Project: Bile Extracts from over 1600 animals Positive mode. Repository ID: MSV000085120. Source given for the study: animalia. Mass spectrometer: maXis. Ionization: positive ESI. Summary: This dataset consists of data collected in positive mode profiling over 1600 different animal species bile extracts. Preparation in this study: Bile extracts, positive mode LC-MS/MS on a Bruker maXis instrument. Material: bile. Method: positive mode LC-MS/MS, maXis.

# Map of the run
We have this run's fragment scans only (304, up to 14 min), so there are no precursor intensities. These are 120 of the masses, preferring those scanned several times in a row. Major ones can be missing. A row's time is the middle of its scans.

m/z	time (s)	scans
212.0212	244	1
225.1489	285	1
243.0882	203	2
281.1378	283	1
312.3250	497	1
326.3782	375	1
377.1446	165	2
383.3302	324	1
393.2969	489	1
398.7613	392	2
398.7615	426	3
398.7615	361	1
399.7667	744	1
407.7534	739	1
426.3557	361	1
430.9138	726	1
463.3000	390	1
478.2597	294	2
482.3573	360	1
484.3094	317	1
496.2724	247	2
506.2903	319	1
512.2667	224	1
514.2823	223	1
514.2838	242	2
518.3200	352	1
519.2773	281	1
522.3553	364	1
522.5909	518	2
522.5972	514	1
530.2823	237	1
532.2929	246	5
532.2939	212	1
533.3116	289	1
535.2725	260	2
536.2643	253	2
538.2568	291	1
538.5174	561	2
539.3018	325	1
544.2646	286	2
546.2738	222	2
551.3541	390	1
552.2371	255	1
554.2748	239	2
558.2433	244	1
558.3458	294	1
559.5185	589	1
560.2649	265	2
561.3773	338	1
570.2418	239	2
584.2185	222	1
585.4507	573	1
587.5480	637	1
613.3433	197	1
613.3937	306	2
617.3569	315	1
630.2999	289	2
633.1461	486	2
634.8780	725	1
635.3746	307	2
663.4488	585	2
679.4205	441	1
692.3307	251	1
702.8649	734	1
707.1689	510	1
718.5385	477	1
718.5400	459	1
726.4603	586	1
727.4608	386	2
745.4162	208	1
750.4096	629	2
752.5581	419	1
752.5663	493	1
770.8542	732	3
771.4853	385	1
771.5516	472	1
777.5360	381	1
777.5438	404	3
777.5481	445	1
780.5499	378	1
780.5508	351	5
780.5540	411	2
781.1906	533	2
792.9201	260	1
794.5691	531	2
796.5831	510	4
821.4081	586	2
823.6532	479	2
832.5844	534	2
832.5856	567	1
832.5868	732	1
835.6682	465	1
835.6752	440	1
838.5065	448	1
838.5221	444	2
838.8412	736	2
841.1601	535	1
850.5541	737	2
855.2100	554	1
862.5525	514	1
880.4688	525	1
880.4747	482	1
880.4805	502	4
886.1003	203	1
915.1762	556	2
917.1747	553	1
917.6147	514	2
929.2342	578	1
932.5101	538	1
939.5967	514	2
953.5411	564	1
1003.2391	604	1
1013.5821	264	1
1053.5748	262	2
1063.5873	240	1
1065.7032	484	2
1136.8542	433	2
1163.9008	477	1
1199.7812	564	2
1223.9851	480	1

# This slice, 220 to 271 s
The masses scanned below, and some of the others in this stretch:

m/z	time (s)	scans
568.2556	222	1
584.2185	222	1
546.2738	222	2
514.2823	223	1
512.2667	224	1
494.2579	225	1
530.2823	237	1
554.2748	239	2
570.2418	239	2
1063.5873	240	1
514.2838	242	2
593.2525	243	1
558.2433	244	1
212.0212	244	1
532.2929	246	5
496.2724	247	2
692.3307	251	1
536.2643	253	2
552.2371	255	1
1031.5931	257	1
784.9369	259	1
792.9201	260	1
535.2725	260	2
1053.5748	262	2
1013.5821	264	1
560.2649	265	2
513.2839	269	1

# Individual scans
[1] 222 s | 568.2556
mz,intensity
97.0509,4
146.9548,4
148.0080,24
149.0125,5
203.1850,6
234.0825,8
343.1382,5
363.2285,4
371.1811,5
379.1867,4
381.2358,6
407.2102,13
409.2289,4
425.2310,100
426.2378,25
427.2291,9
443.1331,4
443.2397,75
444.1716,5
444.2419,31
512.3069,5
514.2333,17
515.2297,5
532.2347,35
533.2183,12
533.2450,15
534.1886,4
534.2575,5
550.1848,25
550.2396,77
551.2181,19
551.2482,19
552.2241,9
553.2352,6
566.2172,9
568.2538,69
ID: C26H43NNaO9S+; most likely C26H43NO9S as [M+Na]+. No structure assigned. Confidence 0.84. Likely class: Steroids and steroid derivatives.
Ranked candidates for C26H43NO9S [M+Na]+: CC(CCC(=O)NCCS(=O)(=O)O)C1CCC2C3C(O)CC4CC(O)CCC4(C(=O)O)C3CC(O)C12C (in silico) 0.08 | CC(CCC(=O)NCCS(=O)(=O)O)C1CCC2C3C(O)CC4CC(O)CCC4(C)C3CC(O)C12C(=O)O (in silico) 0.03 | not listed 0.89

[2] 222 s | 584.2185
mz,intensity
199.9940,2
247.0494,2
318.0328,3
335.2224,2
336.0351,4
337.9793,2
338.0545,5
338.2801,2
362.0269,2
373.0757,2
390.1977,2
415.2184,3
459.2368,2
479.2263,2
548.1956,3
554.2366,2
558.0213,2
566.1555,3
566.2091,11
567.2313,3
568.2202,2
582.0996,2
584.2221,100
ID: Losses from the precursor: H2O to 566.2091, 2 H2O to 548.1956.

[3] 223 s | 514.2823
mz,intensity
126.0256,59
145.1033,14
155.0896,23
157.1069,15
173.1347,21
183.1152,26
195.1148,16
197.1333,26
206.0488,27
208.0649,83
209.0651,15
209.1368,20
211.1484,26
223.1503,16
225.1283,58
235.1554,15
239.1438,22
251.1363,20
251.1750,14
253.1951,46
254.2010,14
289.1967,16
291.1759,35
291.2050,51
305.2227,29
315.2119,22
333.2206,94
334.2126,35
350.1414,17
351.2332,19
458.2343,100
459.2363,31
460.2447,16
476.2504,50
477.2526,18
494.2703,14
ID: Tentative composition C26H44NO7S+. Confidence 0.56.
Ranked candidates for C26H43NO7S [M+H]+: 7-oxo-taurodeoxycholate, CC(CCC(=O)NCCS(=O)(=O)O)C1CCC2C3C(=O)CC4CC(O)CCC4(C)C3CC(O)C12C 0.22 | not listed 0.78

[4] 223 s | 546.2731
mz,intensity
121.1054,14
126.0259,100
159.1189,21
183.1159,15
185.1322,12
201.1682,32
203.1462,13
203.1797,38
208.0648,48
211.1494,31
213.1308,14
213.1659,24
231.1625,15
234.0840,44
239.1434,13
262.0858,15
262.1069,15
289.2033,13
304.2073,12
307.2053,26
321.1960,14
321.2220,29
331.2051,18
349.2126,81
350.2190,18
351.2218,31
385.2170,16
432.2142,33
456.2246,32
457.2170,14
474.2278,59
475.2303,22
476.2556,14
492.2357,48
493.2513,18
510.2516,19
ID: Comes out with scan 1, and together they fit one molecule, C26H43NO9S, as [M+Na]+ there and [M+H]+ here. That would make the ion C26H44NO9S+.

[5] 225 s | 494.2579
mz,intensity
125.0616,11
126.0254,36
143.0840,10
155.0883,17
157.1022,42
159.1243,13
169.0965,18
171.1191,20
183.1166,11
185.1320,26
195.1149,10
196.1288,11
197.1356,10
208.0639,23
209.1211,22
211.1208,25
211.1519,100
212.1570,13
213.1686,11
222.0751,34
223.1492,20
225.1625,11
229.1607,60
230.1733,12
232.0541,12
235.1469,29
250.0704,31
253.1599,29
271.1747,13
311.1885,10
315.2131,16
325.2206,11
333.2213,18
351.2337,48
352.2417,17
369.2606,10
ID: Tentative composition C26H40NO6S+. This scan alone may not settle the call. Confidence 0.76.

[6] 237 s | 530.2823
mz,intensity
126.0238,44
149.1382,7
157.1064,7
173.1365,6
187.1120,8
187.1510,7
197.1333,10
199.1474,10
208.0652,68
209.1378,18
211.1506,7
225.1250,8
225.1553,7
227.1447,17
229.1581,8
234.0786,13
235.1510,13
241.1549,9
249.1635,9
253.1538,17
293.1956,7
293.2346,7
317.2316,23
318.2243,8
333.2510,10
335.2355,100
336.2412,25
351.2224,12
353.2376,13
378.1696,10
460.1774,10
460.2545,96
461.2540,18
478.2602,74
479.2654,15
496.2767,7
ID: C26H44NO8S+; most likely C26H43NO8S as [M+H]+. No structure assigned. This scan alone may not settle the call. Confidence 0.86.

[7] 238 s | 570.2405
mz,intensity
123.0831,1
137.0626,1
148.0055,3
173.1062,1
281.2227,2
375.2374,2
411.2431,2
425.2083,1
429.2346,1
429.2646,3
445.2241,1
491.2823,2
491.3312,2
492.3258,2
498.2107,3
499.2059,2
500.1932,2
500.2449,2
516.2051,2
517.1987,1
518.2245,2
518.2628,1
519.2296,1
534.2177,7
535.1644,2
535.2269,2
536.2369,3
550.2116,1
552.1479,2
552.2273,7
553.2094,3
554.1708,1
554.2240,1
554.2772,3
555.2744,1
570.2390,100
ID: Losses from the precursor: NH3 to 553.2094, H2O to 552.2273, 2 H2O to 534.2177, 3 H2O to 516.2051.

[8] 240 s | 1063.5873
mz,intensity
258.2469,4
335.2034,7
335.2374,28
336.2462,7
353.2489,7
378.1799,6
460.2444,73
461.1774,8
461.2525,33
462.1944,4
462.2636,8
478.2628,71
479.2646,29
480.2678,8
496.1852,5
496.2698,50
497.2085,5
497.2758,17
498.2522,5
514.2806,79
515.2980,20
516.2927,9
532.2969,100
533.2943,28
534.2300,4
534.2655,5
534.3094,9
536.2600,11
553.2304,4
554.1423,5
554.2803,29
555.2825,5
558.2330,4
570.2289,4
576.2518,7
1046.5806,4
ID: Composition C52H91N2O16S2+; not identified further. Confidence 0.94.

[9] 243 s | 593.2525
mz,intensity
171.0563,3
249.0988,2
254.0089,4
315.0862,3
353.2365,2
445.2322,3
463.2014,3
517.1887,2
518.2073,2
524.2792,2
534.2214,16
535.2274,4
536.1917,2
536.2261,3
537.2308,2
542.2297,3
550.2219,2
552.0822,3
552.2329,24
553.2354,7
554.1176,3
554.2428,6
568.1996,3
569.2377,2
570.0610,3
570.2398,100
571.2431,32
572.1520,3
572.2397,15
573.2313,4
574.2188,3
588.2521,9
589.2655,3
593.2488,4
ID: Tentative composition C29H46KO8S+. This ion alone may not settle the call. Much of the strong signal is not assigned to this ion.

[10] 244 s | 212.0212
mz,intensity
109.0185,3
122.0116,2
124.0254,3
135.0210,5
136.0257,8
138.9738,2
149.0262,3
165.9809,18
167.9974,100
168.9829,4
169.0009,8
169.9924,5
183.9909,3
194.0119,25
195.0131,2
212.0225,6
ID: Composition C9H10NOS2+; not identified further. This scan alone may not settle the call. Much of the strong signal is not assigned to this ion.

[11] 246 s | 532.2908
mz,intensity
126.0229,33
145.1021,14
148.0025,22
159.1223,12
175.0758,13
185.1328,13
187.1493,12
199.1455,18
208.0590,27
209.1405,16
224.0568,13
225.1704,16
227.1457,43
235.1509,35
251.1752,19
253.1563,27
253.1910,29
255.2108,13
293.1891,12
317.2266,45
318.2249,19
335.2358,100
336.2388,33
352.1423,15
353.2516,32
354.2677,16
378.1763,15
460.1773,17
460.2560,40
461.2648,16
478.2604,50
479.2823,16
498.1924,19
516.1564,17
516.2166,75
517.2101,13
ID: Fragment formulas: 478.2604 C26H40NO5S+, 460.2560 C26H38NO4S+, 335.2358 C24H31O+, 227.1457 C13H23OS+. Tentative composition C26H46NO8S+. Confidence 0.54. Likely class: Steroids and steroid derivatives.
Ranked candidates for C26H45NO8S [M+H]+: CC(CCC(=O)NCCS(=O)(=O)O)C1CCC2C3C(O)CC4C(O)C(O)CCC4(C)C3CC(O)C12C 0.08 | CCC12CCC(O)CC1C(O)C(O)C1C3CCC(C(C)CCC(=O)NCCS(=O)(=O)O)C3C(O)CC12 0.04 | not listed 0.88

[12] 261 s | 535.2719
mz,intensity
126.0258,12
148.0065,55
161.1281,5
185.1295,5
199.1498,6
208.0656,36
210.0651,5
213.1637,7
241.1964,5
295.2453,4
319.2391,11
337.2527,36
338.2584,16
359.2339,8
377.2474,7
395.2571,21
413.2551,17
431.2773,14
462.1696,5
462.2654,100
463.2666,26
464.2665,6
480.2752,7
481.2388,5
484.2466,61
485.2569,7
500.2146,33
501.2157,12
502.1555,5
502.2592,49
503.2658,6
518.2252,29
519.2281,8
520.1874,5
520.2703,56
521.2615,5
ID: Tentative composition C27H44NaO7S+. This ion alone may not settle the call.

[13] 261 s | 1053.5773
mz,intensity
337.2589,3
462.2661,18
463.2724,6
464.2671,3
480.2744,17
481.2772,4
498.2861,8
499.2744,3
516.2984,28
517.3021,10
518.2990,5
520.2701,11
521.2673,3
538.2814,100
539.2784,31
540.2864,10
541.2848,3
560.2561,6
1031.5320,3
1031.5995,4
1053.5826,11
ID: Composition C52H90N2NaO14S2+; not identified further. Much of the strong signal is not assigned to this ion.

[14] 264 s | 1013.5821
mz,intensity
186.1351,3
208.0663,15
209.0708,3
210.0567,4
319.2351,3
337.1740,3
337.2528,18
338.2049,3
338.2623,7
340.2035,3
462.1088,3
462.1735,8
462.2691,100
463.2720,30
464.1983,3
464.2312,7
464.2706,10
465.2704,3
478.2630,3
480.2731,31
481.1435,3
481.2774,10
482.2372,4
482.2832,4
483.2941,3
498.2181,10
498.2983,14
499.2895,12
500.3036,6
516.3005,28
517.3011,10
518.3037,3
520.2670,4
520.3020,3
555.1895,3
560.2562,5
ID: Tentative composition C52H89N2O13S2+. This ion alone may not settle the call. Confidence 0.54.

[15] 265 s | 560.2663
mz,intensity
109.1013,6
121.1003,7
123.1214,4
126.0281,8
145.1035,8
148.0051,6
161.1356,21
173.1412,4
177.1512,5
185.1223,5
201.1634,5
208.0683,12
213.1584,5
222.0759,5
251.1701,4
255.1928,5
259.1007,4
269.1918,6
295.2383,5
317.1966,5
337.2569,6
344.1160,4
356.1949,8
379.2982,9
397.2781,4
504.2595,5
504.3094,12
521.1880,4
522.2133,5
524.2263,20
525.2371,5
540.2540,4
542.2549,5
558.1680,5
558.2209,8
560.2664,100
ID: Losses from the precursor: H2O to 542.2549.

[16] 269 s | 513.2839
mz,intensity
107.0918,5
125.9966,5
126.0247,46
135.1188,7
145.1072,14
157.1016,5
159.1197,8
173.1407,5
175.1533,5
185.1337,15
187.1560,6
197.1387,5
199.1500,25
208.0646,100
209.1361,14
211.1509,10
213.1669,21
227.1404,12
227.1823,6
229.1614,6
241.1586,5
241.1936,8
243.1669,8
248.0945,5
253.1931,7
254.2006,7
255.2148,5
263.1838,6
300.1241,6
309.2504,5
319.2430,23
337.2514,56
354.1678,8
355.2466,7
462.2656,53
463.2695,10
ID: C27H45O7S+; most likely C27H48O9S as [M+H-2H2O]+. No structure assigned. Confidence 0.72. Likely class: Steroids and steroid derivatives. This scan alone may not settle the call.
Ranked candidates for C27H48O9S [M+H-2H2O]+: 5beta-scymnol sulfate, CC(CCC(O)C(CO)COS(=O)(=O)O)C1CCC2C3C(O)CC4CC(O)CCC4(C)C3CC(O)C12C 0.32 | not listed 0.68

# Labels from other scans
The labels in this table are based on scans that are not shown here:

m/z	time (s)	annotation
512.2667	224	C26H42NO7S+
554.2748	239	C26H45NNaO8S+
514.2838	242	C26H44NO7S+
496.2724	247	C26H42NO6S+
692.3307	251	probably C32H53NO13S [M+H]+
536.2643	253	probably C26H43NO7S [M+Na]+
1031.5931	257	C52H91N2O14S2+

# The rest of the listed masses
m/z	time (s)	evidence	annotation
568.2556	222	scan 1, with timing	probably [M+Na]+ of the molecule that gives 546.2738 (C26H43NO9S)
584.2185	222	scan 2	unknown
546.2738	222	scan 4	probably C26H43NO9S [M+H]+
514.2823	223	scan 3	tentatively C26H44NO7S+
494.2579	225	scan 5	tentatively C26H40NO6S+
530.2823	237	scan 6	probably C26H43NO8S [M+H]+
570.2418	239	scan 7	unknown
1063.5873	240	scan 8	C52H91N2O16S2+
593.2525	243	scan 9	tentatively C29H46KO8S+ (the spectrum may be mixed)
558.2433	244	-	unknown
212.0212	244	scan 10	probably C9H10NOS2+ (the spectrum may be mixed)
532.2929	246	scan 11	tentatively C26H46NO8S+
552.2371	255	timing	probably [M+K]+ of the molecule that gives 536.2643 (C26H43NO7S)
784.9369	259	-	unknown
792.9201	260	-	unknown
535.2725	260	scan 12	tentatively C27H44NaO7S+
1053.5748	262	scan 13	probably C52H90N2NaO14S2+ (the spectrum may be mixed)
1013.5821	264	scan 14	tentatively C52H89N2O13S2+
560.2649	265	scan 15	unknown
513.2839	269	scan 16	probably C27H48O9S [M+H-2H2O]+

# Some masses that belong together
- At 222 s, 2 masses probably come from one molecule, C26H43NO9S: 546.2738 [M+H]+ and 568.2556 [M+Na]+.
- At 253 s, 2 masses probably come from one molecule, C26H43NO7S: 536.2643 [M+Na]+ and 552.2371 [M+K]+.